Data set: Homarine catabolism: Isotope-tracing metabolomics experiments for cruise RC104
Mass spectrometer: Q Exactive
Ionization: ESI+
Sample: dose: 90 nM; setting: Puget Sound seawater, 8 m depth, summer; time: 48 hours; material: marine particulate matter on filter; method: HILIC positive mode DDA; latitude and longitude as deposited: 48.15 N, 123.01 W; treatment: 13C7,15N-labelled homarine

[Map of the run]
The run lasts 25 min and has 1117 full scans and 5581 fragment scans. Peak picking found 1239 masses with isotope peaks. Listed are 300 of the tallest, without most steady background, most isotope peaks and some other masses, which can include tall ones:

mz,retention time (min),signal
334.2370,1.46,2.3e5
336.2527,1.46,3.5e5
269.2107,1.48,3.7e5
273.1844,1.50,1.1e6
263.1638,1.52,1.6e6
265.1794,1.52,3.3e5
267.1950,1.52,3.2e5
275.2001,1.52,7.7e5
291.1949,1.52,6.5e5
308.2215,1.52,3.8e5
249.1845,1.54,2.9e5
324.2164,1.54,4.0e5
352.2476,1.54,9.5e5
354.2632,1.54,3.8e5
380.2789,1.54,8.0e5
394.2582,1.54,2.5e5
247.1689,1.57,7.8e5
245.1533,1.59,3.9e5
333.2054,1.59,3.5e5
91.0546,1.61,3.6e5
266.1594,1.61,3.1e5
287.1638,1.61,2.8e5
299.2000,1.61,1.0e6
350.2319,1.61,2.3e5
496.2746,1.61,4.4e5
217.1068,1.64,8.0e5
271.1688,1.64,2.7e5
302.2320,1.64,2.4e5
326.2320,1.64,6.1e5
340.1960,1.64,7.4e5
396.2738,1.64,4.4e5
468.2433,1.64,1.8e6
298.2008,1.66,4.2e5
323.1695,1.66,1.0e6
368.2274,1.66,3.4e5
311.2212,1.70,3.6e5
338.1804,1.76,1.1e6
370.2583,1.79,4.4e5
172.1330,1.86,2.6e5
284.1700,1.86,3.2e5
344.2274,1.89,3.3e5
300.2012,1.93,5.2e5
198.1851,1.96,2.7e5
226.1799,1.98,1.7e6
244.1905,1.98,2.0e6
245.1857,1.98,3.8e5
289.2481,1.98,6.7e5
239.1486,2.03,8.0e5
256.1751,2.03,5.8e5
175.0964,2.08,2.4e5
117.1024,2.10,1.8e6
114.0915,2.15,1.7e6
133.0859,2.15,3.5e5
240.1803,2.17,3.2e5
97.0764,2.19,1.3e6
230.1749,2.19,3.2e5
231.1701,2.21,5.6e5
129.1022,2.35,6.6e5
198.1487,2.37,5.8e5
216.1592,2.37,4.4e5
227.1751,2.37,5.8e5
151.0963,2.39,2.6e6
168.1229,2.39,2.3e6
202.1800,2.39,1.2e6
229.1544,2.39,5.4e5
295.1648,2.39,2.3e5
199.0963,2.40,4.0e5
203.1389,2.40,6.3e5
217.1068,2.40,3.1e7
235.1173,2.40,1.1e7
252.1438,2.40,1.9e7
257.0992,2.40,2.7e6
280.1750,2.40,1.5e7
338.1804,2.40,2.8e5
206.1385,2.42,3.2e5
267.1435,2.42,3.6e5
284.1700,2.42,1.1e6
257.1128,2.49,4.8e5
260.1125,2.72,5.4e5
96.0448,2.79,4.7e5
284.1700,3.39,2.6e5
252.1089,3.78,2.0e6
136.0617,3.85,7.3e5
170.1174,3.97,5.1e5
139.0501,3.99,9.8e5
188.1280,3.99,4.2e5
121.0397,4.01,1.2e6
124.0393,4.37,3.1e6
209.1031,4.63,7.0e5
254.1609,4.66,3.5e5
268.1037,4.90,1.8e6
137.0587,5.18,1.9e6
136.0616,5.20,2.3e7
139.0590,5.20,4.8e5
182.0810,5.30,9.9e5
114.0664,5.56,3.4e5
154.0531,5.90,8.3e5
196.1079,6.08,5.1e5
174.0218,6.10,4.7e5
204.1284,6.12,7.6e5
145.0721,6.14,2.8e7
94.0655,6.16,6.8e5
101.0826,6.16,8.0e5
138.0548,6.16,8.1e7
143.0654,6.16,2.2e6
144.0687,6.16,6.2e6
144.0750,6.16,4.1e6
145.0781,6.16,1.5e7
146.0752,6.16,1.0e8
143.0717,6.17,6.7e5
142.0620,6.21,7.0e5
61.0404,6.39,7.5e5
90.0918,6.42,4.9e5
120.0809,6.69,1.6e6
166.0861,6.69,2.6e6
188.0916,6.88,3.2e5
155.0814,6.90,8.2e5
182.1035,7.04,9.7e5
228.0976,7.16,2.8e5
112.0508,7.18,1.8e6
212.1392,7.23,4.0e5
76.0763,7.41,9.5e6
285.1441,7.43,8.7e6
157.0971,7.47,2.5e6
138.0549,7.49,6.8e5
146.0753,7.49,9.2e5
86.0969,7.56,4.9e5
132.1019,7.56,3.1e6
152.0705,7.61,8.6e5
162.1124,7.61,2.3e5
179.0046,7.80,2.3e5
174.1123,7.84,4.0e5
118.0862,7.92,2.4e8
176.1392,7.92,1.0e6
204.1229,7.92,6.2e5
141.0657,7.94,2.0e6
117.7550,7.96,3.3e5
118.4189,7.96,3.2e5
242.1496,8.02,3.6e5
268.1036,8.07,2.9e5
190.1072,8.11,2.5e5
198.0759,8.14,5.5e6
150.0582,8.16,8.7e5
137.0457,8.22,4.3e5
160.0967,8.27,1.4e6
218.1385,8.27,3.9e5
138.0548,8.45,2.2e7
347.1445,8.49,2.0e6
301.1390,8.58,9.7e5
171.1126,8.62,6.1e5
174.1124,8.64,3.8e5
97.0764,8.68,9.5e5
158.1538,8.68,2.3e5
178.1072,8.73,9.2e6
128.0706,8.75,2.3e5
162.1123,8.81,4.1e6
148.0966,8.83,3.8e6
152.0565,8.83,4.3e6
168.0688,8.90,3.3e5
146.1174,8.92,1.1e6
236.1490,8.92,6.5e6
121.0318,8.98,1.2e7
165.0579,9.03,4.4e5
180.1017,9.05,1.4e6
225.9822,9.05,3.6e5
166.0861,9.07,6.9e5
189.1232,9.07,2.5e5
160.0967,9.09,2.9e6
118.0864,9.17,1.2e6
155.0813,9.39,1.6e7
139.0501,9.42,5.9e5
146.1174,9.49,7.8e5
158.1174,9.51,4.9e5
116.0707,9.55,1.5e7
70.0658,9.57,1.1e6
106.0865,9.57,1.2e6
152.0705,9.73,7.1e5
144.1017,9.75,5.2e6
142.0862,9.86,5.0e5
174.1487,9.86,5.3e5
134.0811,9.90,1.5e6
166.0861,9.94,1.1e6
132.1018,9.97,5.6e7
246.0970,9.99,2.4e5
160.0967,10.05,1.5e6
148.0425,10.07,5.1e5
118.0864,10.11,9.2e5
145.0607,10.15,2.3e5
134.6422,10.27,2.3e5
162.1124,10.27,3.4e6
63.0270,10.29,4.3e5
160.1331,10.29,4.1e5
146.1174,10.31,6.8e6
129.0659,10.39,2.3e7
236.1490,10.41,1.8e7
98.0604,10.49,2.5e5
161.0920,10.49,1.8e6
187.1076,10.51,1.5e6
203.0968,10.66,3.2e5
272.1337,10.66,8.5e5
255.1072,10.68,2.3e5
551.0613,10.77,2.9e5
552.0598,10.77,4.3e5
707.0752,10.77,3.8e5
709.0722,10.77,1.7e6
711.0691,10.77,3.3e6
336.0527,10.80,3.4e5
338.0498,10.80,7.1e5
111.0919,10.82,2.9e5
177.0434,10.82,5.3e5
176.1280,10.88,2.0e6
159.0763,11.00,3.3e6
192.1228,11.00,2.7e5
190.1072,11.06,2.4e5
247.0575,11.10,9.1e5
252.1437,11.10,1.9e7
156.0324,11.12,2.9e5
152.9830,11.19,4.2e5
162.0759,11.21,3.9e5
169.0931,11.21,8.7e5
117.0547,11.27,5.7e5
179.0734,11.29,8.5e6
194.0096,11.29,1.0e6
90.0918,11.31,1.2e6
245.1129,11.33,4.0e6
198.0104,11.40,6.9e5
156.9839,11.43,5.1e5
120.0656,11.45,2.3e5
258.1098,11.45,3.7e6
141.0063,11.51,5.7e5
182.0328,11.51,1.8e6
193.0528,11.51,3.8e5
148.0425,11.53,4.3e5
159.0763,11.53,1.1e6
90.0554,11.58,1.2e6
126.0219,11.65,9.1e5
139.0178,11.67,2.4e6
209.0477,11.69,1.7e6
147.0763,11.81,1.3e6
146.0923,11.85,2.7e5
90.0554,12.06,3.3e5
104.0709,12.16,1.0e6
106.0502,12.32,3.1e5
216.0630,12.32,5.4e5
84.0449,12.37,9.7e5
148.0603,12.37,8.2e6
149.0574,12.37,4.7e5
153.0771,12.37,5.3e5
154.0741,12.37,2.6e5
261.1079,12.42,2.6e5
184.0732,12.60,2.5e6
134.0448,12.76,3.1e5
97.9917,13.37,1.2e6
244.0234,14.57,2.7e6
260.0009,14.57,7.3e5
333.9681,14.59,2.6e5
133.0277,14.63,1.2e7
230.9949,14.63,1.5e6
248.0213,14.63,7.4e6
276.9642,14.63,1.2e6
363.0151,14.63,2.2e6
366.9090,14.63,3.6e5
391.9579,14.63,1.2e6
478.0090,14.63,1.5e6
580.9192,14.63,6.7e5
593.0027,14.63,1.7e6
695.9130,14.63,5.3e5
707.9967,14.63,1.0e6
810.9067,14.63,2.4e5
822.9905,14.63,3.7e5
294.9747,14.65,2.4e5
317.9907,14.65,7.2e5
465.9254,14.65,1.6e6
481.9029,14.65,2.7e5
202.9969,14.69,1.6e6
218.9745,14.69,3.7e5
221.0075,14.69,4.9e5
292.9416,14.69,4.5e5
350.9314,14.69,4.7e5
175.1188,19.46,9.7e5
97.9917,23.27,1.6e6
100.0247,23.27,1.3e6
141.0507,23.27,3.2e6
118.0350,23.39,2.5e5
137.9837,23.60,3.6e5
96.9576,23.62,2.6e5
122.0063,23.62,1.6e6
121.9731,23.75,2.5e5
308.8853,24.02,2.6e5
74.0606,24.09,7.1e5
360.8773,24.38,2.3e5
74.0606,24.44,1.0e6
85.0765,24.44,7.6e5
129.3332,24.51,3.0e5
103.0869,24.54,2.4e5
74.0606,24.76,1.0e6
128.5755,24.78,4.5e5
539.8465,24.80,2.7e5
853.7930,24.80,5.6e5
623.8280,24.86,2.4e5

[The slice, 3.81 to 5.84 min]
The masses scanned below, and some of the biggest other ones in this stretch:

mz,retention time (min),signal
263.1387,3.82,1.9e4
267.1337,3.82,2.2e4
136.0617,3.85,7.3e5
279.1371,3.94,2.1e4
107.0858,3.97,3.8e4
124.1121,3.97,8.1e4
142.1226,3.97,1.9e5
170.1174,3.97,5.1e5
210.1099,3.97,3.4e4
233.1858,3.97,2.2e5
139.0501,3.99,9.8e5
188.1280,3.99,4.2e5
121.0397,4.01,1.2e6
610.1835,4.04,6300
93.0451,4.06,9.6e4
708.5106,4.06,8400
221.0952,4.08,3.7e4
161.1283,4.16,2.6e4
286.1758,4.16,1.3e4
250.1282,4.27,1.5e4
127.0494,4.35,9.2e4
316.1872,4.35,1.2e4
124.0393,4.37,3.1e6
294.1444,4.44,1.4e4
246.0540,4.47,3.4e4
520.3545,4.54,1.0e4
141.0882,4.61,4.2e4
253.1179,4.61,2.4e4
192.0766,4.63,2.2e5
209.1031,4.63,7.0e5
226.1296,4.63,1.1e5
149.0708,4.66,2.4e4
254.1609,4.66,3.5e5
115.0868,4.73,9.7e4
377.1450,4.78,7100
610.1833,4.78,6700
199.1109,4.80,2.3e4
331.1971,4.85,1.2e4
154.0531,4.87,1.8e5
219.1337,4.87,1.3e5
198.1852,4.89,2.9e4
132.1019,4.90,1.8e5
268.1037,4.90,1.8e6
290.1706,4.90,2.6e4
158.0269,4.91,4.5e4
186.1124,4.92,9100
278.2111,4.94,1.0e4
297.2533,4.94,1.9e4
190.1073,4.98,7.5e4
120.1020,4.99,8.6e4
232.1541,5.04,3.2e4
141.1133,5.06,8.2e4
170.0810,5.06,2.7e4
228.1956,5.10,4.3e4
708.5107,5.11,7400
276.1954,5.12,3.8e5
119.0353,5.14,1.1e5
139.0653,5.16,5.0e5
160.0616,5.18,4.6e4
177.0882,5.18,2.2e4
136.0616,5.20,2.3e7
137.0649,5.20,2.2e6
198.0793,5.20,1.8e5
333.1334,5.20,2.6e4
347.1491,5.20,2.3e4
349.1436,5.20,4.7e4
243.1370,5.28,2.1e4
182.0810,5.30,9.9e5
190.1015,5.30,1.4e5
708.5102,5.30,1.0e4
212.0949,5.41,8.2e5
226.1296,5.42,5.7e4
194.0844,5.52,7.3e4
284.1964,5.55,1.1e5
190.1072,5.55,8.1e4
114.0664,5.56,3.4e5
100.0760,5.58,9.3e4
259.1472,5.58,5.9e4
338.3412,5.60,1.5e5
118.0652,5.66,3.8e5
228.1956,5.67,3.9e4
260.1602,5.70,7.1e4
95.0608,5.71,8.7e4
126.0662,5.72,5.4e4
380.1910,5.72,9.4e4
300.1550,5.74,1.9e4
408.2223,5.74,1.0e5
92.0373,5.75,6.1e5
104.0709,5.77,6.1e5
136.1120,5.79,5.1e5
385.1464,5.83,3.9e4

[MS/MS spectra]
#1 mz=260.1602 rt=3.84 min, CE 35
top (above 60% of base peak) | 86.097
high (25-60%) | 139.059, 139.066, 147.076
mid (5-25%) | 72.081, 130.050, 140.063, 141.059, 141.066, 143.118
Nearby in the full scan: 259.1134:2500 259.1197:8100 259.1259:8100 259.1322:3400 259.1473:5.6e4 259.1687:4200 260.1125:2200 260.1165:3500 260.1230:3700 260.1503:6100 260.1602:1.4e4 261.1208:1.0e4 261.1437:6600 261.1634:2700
Ion formula probably C11H22N3O4+. Confidence 0.80. Likely class: Carboxylic acids and derivatives. The spectrum may be mixed.
Fragment ions:
  m/z 72.081 C4H10N+
  m/z 86.097 C5H12N+
  m/z 130.050 C5H8NO3+
  m/z 141.066 C6H9N2O2+
  m/z 143.118 C7H15N2O+
  m/z 147.076 C5H11N2O3+
Possible structures for C11H21N3O4 [M+H]+ (probability):
  leucyl-glutamine, CC(C)CC(N)C(=O)NC(CCC(N)=O)C(=O)O 13%
  none of these 87%

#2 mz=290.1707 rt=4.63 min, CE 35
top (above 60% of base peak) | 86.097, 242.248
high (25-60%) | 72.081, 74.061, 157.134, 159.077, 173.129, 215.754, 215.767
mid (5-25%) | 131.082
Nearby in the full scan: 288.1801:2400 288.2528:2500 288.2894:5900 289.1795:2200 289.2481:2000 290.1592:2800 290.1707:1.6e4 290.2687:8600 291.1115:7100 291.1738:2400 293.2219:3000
Ion formula probably C12H24N3O5+. Confidence 0.55.
Fragment ions:
  m/z 72.081 C4H10N+
  m/z 74.061 C3H8NO+
  m/z 86.097 C5H12N+
  m/z 131.082 C5H11N2O2+
  m/z 157.134 C8H17N2O+
  m/z 159.077 C6H11N2O3+
  m/z 173.129 C8H17N2O2+
Possible structures for C12H23N3O5 [M+H]+ (probability):
  Leu-Ser-Ala, CC(C)CC(N)C(=O)NC(CO)C(=O)NC(C)C(=O)O 8%
  Leu-Ala-Ser, CC(C)CC(N)C(=O)NC(C)C(=O)NC(CO)C(=O)O 6%
  Ile-Ala-Ser, CCC(C)C(N)C(=O)NC(C)C(=O)NC(CO)C(=O)O 4%
  Ser-Leu-Ala, CC(C)CC(NC(=O)C(N)CO)C(=O)NC(C)C(=O)O 4%
  none of these 78%

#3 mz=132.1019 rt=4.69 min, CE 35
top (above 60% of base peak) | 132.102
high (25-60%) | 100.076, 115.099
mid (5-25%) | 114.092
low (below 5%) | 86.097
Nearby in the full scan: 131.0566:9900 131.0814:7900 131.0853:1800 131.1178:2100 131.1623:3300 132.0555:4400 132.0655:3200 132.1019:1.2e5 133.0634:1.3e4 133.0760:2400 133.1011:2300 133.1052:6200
The ion is C6H14NO2+. Confidence 1.00.
Fragment ions:
  m/z 100.076 C5H10NO+ (CH4O lost)
  m/z 114.092 C6H12NO+ (H2O lost)
  m/z 132.102 C6H14NO2+ precursor

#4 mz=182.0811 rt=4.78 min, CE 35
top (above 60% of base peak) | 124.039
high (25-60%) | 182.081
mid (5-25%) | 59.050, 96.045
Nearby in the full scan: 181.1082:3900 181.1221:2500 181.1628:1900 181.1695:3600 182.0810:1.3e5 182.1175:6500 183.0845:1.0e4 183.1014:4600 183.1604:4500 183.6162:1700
Ion C9H12NO3+, likely [M+H]+ of C9H11NO3; structure open. Confidence 0.91. Likely class: Pyridines and derivatives.
Fragment ions:
  m/z 59.050 C3H7O+
  m/z 96.045 C5H6NO+ (C4H6O2 lost)
  m/z 124.039 C6H6NO2+ (C3H6O lost)
  m/z 182.081 C9H12NO3+ precursor
Possible structures for C9H11NO3 [M+H]+ (probability):
  2-methoxyethyl pyridine-2-carboxylate, COCCOC(=O)c1ccccn1 19%
  3-hydroxypropyl pyridine-2-carboxylate, O=C(OCCCO)c1ccccn1 6%
  none of these 75%

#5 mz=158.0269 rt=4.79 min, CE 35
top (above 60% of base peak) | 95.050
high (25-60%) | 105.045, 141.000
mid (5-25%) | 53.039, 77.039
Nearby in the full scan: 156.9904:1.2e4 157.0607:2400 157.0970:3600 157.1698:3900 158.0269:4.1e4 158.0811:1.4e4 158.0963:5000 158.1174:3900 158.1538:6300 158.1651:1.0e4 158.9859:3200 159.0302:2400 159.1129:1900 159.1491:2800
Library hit: Benzenesulfonamide; C6H7NO2S; [M+H]+; N=S(=O)(O)c1ccccc1.
Fragment ions:
  m/z 53.039 C4H5+
  m/z 77.039 C6H5+ phenyl
  m/z 95.050 C6H7O+ (HNOS lost)
  m/z 141.000 C6H5O2S+ (NH3 lost)

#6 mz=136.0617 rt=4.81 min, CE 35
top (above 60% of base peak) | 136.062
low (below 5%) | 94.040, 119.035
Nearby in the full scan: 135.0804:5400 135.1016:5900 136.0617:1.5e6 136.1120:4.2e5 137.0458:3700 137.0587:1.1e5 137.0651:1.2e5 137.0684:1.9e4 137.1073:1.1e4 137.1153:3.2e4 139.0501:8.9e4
The ion is C5H6N5+. Confidence 1.00.
Fragment ions:
  m/z 94.040 C4H4N3+ (CH2N2 lost)
  m/z 119.035 C5H3N4+ (NH3 lost)
  m/z 136.062 C5H6N5+ precursor

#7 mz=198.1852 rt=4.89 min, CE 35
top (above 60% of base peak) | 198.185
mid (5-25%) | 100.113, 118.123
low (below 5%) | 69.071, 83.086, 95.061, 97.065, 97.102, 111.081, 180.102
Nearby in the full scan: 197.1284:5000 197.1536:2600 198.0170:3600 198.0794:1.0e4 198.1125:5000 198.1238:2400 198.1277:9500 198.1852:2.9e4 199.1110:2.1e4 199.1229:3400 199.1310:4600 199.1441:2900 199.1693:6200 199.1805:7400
The ion is C12H24NO+. Confidence 0.99.
Fragment ions:
  m/z 69.071 C5H9+
  m/z 83.086 C6H11+
  m/z 97.065 C6H9O+
  m/z 97.102 C7H13+
  m/z 100.113 C6H14N+ (C6H10O lost)
  m/z 111.081 C7H11O+ (C5H13N lost)
  m/z 118.123 C6H16NO+ (C6H8 lost)
  m/z 198.185 C12H24NO+ precursor

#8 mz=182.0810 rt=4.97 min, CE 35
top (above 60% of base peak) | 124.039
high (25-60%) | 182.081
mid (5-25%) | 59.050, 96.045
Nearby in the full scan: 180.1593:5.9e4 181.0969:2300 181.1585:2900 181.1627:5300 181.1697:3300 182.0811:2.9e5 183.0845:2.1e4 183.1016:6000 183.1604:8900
Ion C9H12NO3+, likely [M+H]+ of C9H11NO3; structure open. Confidence 0.91.
Fragment ions:
  m/z 59.050 C3H7O+
  m/z 96.045 C5H6NO+ (C4H6O2 lost)
  m/z 124.039 C6H6NO2+ (C3H6O lost)
  m/z 182.081 C9H12NO3+ precursor
Possible structures for C9H11NO3 [M+H]+ (probability):
  2-methoxyethyl pyridine-2-carboxylate, COCCOC(=O)c1ccccn1 19%
  3-hydroxypropyl pyridine-2-carboxylate, O=C(OCCCO)c1ccccn1 6%
  none of these 75%

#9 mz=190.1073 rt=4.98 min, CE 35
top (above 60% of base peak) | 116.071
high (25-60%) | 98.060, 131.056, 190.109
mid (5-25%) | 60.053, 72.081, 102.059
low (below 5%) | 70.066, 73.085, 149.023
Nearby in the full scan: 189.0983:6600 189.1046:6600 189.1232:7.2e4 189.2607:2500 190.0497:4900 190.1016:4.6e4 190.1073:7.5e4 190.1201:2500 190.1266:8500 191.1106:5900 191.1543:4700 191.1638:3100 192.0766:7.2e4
The ion is C8H16NO4+. Confidence 1.00. Likely class: Carboxylic acids and derivatives.
Fragment ions:
  m/z 70.066 C4H8N+
  m/z 72.081 C4H10N+
  m/z 98.060 C5H8NO+ (C3H8O3 lost)
  m/z 116.071 C5H10NO2+ (C3H6O2 lost)
  m/z 190.109 C8H16NO4+ precursor

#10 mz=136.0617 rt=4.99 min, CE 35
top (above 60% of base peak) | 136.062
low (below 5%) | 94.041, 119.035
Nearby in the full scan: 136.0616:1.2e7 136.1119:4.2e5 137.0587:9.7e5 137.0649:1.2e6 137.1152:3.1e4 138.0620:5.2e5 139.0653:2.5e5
The ion is C5H6N5+. Confidence 1.00.
Fragment ions:
  m/z 94.041 C4H4N3+ (CH2N2 lost)
  m/z 119.035 C5H3N4+ (NH3 lost)
  m/z 136.062 C5H6N5+ precursor

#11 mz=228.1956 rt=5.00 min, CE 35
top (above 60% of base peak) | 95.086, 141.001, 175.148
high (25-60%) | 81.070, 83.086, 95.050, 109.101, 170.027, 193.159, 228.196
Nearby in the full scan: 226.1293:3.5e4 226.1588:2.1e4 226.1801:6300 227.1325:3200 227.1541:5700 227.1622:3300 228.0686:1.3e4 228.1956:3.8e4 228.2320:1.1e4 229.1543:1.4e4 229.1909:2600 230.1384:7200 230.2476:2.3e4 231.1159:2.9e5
The ion is C13H26NO2+. Confidence 1.00.
Fragment ions:
  m/z 81.070 C6H9+
  m/z 83.086 C6H11+
  m/z 95.050 C6H7O+
  m/z 95.086 C7H11+
  m/z 109.101 C8H13+
  m/z 175.148 C13H19+ (2 H2O + NH3 lost)
  m/z 193.159 C13H21O+ (H2O + NH3 lost)
  m/z 228.196 C13H26NO2+ precursor

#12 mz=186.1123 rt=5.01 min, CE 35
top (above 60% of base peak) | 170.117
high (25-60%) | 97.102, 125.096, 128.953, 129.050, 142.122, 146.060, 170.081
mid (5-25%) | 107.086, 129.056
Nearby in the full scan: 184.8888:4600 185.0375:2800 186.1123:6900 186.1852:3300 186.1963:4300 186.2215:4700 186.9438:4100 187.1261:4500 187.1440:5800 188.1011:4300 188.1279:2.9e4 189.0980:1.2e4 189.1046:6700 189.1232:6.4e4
Ion formula probably C9H16NO3+. The spectrum may be mixed.

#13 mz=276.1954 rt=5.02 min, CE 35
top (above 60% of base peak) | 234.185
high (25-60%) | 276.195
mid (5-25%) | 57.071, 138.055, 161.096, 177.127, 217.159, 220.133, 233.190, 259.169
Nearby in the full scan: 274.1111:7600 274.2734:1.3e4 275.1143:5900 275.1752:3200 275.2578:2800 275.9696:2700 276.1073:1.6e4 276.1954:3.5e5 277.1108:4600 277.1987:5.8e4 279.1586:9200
The ion is C17H26NO2+. Confidence 0.93.
Fragment ions:
  m/z 57.071 C4H9+
  m/z 138.055 C7H8NO2+
  m/z 161.096 C11H13O+
  m/z 177.127 C12H17O+ (C5H9NO lost)
  m/z 217.159 C15H21O+ (C2H5NO lost)
  m/z 220.133 C13H18NO2+ (C4H8 lost)
  m/z 233.190 C16H25O+ (HNCO lost)
  m/z 234.185 C15H24NO+ (C2H2O lost)
  m/z 259.169 C17H23O2+ (NH3 lost)
  m/z 276.195 C17H26NO2+ precursor
Possible structures for C17H25NO2 [M+H]+ (probability):
  CC(C)(C)c1cc(C2CC(=O)N2)cc(C(C)(C)C)c1O (in silico) 10%
  3-(3,5-ditert-butyl-2-hydroxyphenyl)prop-2-enamide, CC(C)(C)c1cc(C=CC(N)=O)c(O)c(C(C)(C)C)c1 3%
  none of these 87%

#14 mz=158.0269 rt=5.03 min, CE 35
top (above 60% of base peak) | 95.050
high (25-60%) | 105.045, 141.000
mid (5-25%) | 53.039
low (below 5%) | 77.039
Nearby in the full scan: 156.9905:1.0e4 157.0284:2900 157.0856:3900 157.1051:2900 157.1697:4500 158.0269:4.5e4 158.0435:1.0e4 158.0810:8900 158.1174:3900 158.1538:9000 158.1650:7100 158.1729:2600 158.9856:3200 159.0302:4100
The ion is C6H8NO2S+. Confidence 1.00. Likely class: Benzene and substituted derivatives.
Fragment ions:
  m/z 53.039 C4H5+
  m/z 77.039 C6H5+ (H3NO2S lost)
  m/z 95.050 C6H7O+ (HNOS lost)
  m/z 141.000 C6H5O2S+ (NH3 lost)

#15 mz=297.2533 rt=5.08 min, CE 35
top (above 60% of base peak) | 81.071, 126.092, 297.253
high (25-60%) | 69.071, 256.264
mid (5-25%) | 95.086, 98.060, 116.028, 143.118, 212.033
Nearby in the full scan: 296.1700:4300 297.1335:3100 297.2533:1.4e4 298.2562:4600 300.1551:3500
Ion formula probably C17H33N2O2+. Confidence 0.55.
Fragment ions:
  m/z 69.071 C5H9+
  m/z 81.071 C6H9+
  m/z 95.086 C7H11+
  m/z 98.060 C5H8NO+
  m/z 126.092 C7H12NO+
  m/z 143.118 C7H15N2O+
  m/z 297.253 C17H33N2O2+ precursor

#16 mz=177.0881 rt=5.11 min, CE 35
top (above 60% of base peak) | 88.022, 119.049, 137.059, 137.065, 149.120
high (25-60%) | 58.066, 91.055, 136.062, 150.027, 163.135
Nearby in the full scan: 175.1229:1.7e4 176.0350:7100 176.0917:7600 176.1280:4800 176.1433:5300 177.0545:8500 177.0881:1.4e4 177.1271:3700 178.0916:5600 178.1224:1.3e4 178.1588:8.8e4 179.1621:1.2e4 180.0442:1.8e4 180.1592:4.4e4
Fragments with one fitting formula: 136.062 C5H6N5+.

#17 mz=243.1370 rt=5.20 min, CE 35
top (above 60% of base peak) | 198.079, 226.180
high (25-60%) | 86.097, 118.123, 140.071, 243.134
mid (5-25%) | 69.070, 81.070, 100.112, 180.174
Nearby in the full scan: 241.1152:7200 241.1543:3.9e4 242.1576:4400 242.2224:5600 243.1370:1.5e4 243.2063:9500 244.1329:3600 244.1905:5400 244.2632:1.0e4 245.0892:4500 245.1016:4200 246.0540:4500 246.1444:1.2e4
Losses from the precursor: C2H7N to 198.079. Fragments with one fitting formula: 118.123 C6H16NO+, 100.112 C6H14N+, 86.097 C5H12N+, 81.070 C6H9+, 69.070 C5H9+.

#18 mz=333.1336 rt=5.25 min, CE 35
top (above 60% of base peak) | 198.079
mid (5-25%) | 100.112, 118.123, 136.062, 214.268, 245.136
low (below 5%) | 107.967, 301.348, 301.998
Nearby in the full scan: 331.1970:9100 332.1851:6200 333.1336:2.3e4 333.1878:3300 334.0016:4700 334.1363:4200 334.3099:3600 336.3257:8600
Fragments with one fitting formula: 136.062 C5H6N5+, 118.123 C6H16NO+, 100.112 C6H14N+.

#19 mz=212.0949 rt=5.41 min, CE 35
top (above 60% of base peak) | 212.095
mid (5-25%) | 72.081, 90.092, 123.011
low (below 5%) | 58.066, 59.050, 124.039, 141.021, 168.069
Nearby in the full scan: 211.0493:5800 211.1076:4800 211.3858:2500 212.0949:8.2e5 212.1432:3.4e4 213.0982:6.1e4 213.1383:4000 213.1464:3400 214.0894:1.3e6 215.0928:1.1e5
The ion is C7H18NO4S+. Confidence 1.00. Likely class: Organic sulfonic acids and derivatives.
Fragment ions:
  m/z 58.066 C3H8N+
  m/z 59.050 C3H7O+
  m/z 72.081 C4H10N+
  m/z 90.092 C4H12NO+
  m/z 123.011 C3H7O3S+ (C4H11NO lost)
  m/z 141.021 C3H9O4S+ (C4H9N lost)
  m/z 168.069 C5H14NO3S+ (C2H4O lost)
  m/z 212.095 C7H18NO4S+ precursor

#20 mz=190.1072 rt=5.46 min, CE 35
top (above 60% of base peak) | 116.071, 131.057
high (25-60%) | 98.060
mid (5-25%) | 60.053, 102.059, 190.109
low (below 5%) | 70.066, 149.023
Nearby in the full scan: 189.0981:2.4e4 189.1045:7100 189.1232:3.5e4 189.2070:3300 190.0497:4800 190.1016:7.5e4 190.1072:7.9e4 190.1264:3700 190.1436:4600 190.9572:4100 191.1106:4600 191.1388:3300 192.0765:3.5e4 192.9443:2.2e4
Ion formula probably C8H16NO4+. This spectrum alone may not be enough to confirm it. The spectrum may be mixed.

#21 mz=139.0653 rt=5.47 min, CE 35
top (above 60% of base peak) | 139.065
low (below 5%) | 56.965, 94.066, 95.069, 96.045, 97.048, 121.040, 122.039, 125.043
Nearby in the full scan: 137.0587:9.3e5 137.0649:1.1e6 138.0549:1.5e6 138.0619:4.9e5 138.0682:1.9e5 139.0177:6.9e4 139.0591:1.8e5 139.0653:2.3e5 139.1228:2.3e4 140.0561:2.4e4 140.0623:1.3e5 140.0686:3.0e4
No confident match or formula. The spectrum may be mixed.

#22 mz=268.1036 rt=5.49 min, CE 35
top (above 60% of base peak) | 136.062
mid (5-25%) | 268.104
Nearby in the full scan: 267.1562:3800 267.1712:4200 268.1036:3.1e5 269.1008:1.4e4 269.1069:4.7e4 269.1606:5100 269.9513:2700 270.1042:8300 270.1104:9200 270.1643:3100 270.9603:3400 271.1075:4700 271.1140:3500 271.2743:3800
The ion is C10H14N5O4+. A better scan would help confirm this. Confidence 0.96.
Fragment ions:
  m/z 136.062 C5H6N5+
  m/z 268.104 C10H14N5O4+ precursor
Possible structures for C10H13N5O4 [M+H]+ (probability):
  2-(hydroxymethyl)-5-(2-imino-1H-purin-9-yl)oxolane-3,4-diol, N=c1nc2c(c[nH]1)ncn2C1OC(CO)C(O)C1O 12%
  Adenosine, Nc1ncnc2c1ncn2C1OC(CO)C(O)C1O 6%
  2-(6-aminopurin-9-yl)-5-methoxyoxolane-3,4-diol, COC1OC(n2cnc3c(N)ncnc32)C(O)C1O 4%
  none of these 78%

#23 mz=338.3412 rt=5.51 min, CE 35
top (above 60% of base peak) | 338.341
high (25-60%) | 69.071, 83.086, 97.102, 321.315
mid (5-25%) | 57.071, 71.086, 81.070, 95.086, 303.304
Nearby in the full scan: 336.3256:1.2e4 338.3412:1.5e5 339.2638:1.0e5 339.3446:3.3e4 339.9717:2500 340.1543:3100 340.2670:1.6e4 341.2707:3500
Probably FA 22:1 amide, C22H43NO, as [M+H]+. Confidence 0.85.
Fragment ions:
  m/z 57.071 C4H9+
  m/z 69.071 C5H9+
  m/z 71.086 C5H11+
  m/z 81.070 C6H9+
  m/z 83.086 C6H11+
  m/z 95.086 C7H11+
  m/z 97.102 C7H13+
  m/z 338.341 C22H44NO+ precursor

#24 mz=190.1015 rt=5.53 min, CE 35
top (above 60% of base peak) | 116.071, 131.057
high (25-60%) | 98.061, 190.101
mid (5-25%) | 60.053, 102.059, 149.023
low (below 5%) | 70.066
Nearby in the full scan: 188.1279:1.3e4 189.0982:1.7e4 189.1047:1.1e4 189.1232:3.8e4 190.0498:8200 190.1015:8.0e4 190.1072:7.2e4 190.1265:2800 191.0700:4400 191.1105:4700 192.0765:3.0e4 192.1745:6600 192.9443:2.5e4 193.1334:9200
Fragments with one fitting formula: 98.061 C5H8NO+. The spectrum may be mixed.

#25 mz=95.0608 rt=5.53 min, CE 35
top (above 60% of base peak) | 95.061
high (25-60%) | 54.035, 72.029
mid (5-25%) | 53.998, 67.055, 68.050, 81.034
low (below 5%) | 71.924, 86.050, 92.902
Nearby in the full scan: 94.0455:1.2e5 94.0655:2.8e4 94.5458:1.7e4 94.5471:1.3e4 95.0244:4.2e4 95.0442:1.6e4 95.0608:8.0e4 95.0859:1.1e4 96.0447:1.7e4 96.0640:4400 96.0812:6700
Not annotated. The spectrum may be mixed.

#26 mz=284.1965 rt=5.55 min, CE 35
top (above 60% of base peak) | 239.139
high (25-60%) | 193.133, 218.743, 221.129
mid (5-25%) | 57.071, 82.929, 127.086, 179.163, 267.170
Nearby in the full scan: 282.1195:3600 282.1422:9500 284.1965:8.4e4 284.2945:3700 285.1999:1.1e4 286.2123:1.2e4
Ion formula probably C14H26N3O3+. Confidence 0.86.
Fragment ions:
  m/z 57.071 C4H9+
  m/z 193.133 C11H17N2O+ (C3H9NO2 lost)
  m/z 221.129 C12H17N2O2+
  m/z 239.139 C12H19N2O3+ (C2H7N lost)

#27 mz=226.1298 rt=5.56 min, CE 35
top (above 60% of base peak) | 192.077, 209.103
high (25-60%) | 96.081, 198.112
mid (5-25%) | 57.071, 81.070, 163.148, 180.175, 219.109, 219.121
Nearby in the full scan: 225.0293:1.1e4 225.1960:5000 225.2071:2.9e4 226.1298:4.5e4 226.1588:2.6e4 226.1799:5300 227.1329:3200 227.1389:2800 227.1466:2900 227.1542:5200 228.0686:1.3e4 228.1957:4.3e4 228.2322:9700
The ion is C9H16N5O2+. Another ion of the same compound would help confirm this.

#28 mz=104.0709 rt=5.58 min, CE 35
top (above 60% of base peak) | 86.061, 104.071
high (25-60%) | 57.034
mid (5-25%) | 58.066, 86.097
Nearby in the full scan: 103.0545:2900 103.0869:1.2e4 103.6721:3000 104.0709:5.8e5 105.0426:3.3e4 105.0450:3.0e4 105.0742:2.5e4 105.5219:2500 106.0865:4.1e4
[M+H]+ of C4H9NO2, probably 3-aminoisobutanoic acid, CC(CN)C(=O)O. Confidence 0.80.
Fragment ions:
  m/z 57.034 C3H5O+ (CH5NO lost)
  m/z 58.066 C3H8N+ (CH2O2 lost)
  m/z 86.061 C4H8NO+ (H2O lost)
  m/z 104.071 C4H10NO2+ precursor
Possible structures for C4H9NO2 [M+H]+ (probability):
  3-aminoisobutanoic acid, CC(CN)C(=O)O 80%
  none of these 20%

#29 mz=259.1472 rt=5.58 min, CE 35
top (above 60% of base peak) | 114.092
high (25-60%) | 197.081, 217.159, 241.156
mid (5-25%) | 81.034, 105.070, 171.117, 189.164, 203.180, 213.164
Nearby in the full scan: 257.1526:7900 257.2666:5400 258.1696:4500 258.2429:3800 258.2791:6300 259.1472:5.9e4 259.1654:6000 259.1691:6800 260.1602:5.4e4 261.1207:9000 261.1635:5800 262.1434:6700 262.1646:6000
Fragments with one fitting formula: 114.092 C6H12NO+, 105.070 C8H9+, 81.034 C5H5O+.

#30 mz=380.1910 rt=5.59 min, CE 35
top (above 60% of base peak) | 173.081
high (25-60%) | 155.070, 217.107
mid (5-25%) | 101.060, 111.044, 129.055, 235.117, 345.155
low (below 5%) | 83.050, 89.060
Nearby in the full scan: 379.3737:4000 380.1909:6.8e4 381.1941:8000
[M+NH4]+ of C16H26O9; best candidate, uncertain: O=C(O)CCCCC(=O)OCCOCCOC(=O)CCCCC(=O)O. Confidence 0.56. Likely class: Carboxylic acids and derivatives.
Fragment ions:
  m/z 83.050 C5H7O+
  m/z 101.060 C5H9O2+
  m/z 111.044 C6H7O2+
  m/z 129.055 C6H9O3+
  m/z 155.070 C8H11O3+
  m/z 173.081 C8H13O4+
  m/z 217.107 C10H17O5+
  m/z 235.117 C10H19O6+
  m/z 345.155 C16H25O8+ (H2O + NH3 lost)
Possible structures for C16H26O9 [M+NH4]+ (probability):
  O=C(O)CCCCC(=O)OCCOCCOC(=O)CCCCC(=O)O 56%
  none of these 44%

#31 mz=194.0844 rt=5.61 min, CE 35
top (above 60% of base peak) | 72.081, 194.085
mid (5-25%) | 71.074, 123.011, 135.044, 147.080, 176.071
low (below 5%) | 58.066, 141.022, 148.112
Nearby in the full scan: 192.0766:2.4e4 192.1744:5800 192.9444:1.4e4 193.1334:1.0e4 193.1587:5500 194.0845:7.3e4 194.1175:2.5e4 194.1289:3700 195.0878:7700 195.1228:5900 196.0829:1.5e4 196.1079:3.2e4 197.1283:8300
Ion formula probably C7H16NO3S+. Confidence 0.77.
Fragment ions:
  m/z 58.066 C3H8N+
  m/z 72.081 C4H10N+
  m/z 123.011 C3H7O3S+ (C4H9N lost)
  m/z 194.085 C7H16NO3S+ precursor

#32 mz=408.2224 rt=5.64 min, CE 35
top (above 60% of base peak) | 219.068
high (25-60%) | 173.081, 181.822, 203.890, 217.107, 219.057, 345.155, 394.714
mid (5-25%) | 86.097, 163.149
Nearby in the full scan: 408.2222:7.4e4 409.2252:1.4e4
Fragments with one fitting formula: 163.149 C12H19+, 86.097 C5H12N+.

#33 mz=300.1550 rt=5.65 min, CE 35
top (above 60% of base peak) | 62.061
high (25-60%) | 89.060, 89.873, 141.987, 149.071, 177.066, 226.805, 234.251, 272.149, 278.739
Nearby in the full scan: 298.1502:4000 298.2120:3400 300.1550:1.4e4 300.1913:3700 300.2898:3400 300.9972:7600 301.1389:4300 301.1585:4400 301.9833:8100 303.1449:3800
Ion formula probably C13H22N3O5+. Another ion of the same compound would help confirm this.

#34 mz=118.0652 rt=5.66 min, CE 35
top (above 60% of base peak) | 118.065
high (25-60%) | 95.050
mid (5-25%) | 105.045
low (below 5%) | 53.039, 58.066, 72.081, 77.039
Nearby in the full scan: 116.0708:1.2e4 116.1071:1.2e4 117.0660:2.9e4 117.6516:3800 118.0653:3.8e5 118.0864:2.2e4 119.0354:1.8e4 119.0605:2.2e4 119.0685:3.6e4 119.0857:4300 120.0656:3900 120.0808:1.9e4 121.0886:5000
Ion formula probably C8H8N+.

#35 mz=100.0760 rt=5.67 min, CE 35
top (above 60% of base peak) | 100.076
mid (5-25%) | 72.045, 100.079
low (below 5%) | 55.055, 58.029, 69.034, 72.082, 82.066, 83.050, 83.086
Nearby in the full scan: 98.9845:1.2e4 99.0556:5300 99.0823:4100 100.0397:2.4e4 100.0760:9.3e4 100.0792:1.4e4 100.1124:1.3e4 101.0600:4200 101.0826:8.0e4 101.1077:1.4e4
Ion C5H10NO+, likely [M+H]+ of C5H9NO; structure open. Confidence 0.88.
Fragment ions:
  m/z 55.055 C4H7+ (CH3NO lost)
  m/z 58.029 C2H4NO+ (C3H6 lost)
  m/z 69.034 C4H5O+ (CH5N lost)
  m/z 72.045 C3H6NO+ (C2H4 lost)
  m/z 72.082 C4H10N+ (CO lost)
  m/z 82.066 C5H8N+ (H2O lost)
  m/z 83.050 C5H7O+ (NH3 lost)
  m/z 100.076 C5H10NO+ precursor
Possible structures for C5H9NO [M+H]+ (probability):
  Butyl isocyanate, CCCCN=C=O 17%
  4-ethylazetidin-2-one, CCC1CC(=O)N1 7%
  none of these 76%

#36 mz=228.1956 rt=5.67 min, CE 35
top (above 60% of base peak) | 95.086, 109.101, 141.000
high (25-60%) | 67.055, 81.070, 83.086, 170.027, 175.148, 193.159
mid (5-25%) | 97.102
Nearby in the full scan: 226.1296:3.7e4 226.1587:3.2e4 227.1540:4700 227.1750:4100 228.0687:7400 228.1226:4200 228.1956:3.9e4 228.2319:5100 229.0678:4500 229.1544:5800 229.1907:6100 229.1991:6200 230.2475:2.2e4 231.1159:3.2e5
Ion C13H26NO2+, likely [M+H]+ of C13H25NO2; structure open. Confidence 0.73.
Fragment ions:
  m/z 67.055 C5H7+
  m/z 81.070 C6H9+
  m/z 83.086 C6H11+
  m/z 95.086 C7H11+
  m/z 97.102 C7H13+
  m/z 109.101 C8H13+
  m/z 175.148 C13H19+ (2 H2O + NH3 lost)
  m/z 193.159 C13H21O+ (H2O + NH3 lost)
Possible structures for C13H25NO2 [M+H]+ (probability):
  13-aminotridec-8-enoic acid, NCCCCC=CCCCCCCC(=O)O 33%
  none of these 67%

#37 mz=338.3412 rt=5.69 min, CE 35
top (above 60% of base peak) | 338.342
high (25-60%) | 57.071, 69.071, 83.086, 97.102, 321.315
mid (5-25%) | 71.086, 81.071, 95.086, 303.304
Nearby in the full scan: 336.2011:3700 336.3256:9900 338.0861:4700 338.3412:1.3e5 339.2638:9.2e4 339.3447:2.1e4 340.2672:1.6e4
Ion C22H44NO+, likely [M+H]+ of C22H43NO; structure open. Confidence 0.94. Likely class: Fatty Acyls.
Fragment ions:
  m/z 57.071 C4H9+
  m/z 69.071 C5H9+
  m/z 71.086 C5H11+
  m/z 81.071 C6H9+
  m/z 83.086 C6H11+
  m/z 95.086 C7H11+
  m/z 97.102 C7H13+
  m/z 303.304 C22H39+ (H2O + NH3 lost)
  m/z 321.315 C22H41O+ (NH3 lost)
  m/z 338.342 C22H44NO+ precursor

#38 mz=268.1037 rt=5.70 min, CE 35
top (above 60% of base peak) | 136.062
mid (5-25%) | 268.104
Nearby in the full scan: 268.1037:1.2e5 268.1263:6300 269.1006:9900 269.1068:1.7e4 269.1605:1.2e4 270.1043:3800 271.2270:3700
[M+H]+ of C10H13N5O4, probably Adenosine, Nc1ncnc2c1ncn2C1OC(CO)C(O)C1O. A better scan would help confirm this. Confidence 0.73.
Fragment ions:
  m/z 136.062 C5H6N5+ protonated adenine
  m/z 268.104 C10H14N5O4+ precursor
Possible structures for C10H13N5O4 [M+H]+ (probability):
  Adenosine, Nc1ncnc2c1ncn2C1OC(CO)C(O)C1O 73%
  none of these 27%

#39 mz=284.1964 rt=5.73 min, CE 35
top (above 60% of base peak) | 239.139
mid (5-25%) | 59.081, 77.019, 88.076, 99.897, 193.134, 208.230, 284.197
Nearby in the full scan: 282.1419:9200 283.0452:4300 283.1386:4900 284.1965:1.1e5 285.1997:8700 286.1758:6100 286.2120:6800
Ion formula probably C14H26N3O3+. A better scan would help confirm this. Confidence 0.84.
Fragment ions:
  m/z 88.076 C4H10NO+
  m/z 193.134 C11H17N2O+ (C3H9NO2 lost)
  m/z 239.139 C12H19N2O3+ (C2H7N lost)
  m/z 284.197 C14H26N3O3+ precursor

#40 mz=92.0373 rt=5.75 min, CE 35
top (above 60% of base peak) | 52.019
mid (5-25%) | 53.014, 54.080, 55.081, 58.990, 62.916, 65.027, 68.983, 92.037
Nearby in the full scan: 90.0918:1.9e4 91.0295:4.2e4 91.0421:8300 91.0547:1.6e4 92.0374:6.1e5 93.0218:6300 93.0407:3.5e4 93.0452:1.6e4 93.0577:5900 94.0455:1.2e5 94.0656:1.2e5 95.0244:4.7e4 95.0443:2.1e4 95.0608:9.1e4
Losses from the precursor: HCN to 65.027. Fragments with one fitting formula: 53.014 C2HN2+.

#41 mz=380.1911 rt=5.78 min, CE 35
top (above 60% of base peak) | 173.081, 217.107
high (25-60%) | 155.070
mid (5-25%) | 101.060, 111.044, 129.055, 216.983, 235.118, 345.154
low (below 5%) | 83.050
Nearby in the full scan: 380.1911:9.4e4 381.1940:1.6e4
[M+NH4]+ of C16H26O9; best candidate, uncertain: O=C(O)CCCCC(=O)OCCOCCOC(=O)CCCCC(=O)O. Confidence 0.55. Likely class: Carboxylic acids and derivatives.
Fragment ions:
  m/z 83.050 C5H7O+
  m/z 101.060 C5H9O2+
  m/z 111.044 C6H7O2+
  m/z 129.055 C6H9O3+
  m/z 155.070 C8H11O3+
  m/z 173.081 C8H13O4+
  m/z 217.107 C10H17O5+
  m/z 235.118 C10H19O6+
  m/z 345.154 C16H25O8+ (H2O + NH3 lost)
Possible structures for C16H26O9 [M+NH4]+ (probability):
  O=C(O)CCCCC(=O)OCCOCCOC(=O)CCCCC(=O)O 55%
  none of these 45%

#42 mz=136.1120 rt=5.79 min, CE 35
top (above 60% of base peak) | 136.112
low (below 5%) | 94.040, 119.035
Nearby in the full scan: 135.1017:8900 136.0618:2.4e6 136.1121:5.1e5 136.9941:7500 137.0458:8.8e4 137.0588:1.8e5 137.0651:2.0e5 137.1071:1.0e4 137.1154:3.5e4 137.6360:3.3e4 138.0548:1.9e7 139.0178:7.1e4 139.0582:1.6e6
Ion formula probably C9H14N+. The spectrum may be mixed.

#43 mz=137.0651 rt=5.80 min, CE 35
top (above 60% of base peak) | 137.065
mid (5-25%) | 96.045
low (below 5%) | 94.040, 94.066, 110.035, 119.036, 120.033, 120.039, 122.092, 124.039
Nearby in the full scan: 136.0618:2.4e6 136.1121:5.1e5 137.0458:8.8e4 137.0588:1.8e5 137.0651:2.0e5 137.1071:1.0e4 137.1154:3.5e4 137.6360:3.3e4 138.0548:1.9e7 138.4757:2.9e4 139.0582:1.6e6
The ion is C5H6N5+. What was isolated is the M+1 isotope of that ion. The spectrum may be mixed.

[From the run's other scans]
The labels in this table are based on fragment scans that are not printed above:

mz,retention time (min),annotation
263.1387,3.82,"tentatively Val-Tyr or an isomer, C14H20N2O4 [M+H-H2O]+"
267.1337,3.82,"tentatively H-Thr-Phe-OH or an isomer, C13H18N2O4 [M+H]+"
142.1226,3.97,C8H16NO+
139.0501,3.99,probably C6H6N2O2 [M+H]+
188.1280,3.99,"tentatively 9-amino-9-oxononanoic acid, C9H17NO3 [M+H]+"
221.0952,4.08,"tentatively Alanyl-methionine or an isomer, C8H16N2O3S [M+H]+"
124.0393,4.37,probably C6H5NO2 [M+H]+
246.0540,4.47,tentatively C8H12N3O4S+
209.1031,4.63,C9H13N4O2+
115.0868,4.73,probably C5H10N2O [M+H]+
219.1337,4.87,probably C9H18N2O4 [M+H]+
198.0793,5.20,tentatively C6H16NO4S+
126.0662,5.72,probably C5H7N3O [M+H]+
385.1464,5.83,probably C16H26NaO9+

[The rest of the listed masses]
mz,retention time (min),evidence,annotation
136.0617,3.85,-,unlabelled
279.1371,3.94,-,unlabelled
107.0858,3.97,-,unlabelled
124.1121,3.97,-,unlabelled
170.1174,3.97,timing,probably [M+H-H2O]+ of the molecule that gives 188.1280 (tentatively 9-amino-9-oxononanoic acid)
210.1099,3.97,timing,probably [M+Na]+ of the molecule that gives 188.1280 (tentatively 9-amino-9-oxononanoic acid)
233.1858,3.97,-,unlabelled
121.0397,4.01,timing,probably [M+H-H2O]+ of the molecule that gives 139.0501 (C6H6N2O2)
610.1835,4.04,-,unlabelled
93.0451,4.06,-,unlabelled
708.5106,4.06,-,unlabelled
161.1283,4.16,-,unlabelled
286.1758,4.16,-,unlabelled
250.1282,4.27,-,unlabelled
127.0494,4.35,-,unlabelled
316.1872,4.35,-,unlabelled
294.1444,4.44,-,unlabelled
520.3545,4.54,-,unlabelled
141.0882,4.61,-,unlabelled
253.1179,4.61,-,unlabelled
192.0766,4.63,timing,probably [M+H-NH3]+ of the molecule that gives 209.1031 (C9H12N4O2)
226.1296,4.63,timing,probably [M+NH4]+ of the molecule that gives 209.1031 (C9H12N4O2)
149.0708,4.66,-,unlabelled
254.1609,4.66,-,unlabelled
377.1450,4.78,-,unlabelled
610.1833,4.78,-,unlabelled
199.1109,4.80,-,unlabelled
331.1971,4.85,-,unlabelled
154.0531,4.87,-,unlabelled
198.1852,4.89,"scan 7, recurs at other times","C12H24NO+ (perhaps background, or a peak's tail)"
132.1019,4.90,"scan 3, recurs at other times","C6H14NO2+ (perhaps background, or a peak's tail)"
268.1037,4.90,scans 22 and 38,"likely Adenosine, C10H13N5O4 [M+H]+"
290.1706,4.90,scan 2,tentatively C12H24N3O5+
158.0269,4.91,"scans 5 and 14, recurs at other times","putatively Benzenesulfonamide, C6H7NO2S [M+H]+ (perhaps background, or a peak's tail)"
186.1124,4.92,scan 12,tentatively C9H16NO3+ (the spectrum may be mixed)
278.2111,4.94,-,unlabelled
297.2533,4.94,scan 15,tentatively C17H33N2O2+
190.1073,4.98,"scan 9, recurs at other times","C8H16NO4+ (perhaps background, or a peak's tail)"
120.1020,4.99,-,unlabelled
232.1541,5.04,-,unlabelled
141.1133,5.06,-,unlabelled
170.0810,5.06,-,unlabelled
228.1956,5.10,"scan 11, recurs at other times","C13H26NO2+ (perhaps background, or a peak's tail)"
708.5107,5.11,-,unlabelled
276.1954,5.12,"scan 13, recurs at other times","C17H26NO2+ (perhaps background, or a peak's tail)"
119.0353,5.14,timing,probably an in-source fragment of the molecule that gives 136.0616 (C5H6N5+)
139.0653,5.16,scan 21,unlabelled
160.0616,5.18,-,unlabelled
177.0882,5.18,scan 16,unlabelled
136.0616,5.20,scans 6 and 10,C5H6N5+
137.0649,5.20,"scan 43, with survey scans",probably an isotope peak of 136.0616
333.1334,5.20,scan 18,unlabelled
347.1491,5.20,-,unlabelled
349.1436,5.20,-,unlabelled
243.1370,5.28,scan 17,unlabelled
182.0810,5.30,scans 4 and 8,probably C9H11NO3 [M+H]+
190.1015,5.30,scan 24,unlabelled
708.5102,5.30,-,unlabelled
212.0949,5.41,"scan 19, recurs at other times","C7H18NO4S+ (perhaps background, or a peak's tail)"
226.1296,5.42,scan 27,probably C9H16N5O2+
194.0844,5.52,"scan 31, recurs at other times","tentatively C7H16NO3S+ (perhaps background, or a peak's tail)"
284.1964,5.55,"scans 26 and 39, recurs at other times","tentatively C14H26N3O3+ (perhaps background, or a peak's tail)"
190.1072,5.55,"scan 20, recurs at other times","tentatively C8H16NO4+ (the spectrum may be mixed) (perhaps background, or a peak's tail)"
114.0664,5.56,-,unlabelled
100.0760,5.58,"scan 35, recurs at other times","probably C5H9NO [M+H]+ (perhaps background, or a peak's tail)"
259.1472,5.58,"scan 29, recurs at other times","unlabelled (perhaps background, or a peak's tail)"
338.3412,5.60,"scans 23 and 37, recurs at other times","likely FA 22:1 amide, C22H43NO [M+H]+, usually a lab contaminant (perhaps background, or a peak's tail)"
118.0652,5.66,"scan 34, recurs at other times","tentatively C8H8N+ (perhaps background, or a peak's tail)"
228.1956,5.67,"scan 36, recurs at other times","probably C13H25NO2 [M+H]+ (perhaps background, or a peak's tail)"
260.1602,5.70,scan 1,tentatively C11H22N3O4+ (the spectrum may be mixed)
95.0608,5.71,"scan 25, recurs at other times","unlabelled (perhaps background, or a peak's tail)"
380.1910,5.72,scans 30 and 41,"tentatively O=C(O)CCCCC(=O)OCCOCCOC(=O)CCCCC(=O)O, C16H26O9 [M+NH4]+, usually a lab contaminant"
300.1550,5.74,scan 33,tentatively C13H22N3O5+
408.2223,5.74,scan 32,unlabelled
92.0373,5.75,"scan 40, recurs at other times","unlabelled (perhaps background, or a peak's tail)"
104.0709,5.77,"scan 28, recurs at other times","likely 3-aminoisobutanoic acid, C4H9NO2 [M+H]+ (perhaps background, or a peak's tail)"
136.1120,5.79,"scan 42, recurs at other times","tentatively C9H14N+ (the spectrum may be mixed) (perhaps background, or a peak's tail)"

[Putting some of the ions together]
- At 3.99 min, 3 masses probably come from one molecule, tentatively 9-amino-9-oxononanoic acid (C9H17NO3): 188.1280 [M+H]+, 210.1099 [M+Na]+ and 170.1174 [M+H-H2O]+.
- At 3.99 min, 2 masses probably come from one molecule, C6H6N2O2: 139.0501 [M+H]+ and 121.0397 [M+H-H2O]+.
- At 4.63 min, 3 masses probably come from one molecule, C9H12N4O2: 209.1031 [M+H]+, 226.1296 [M+NH4]+ and 192.0766 [M+H-NH3]+.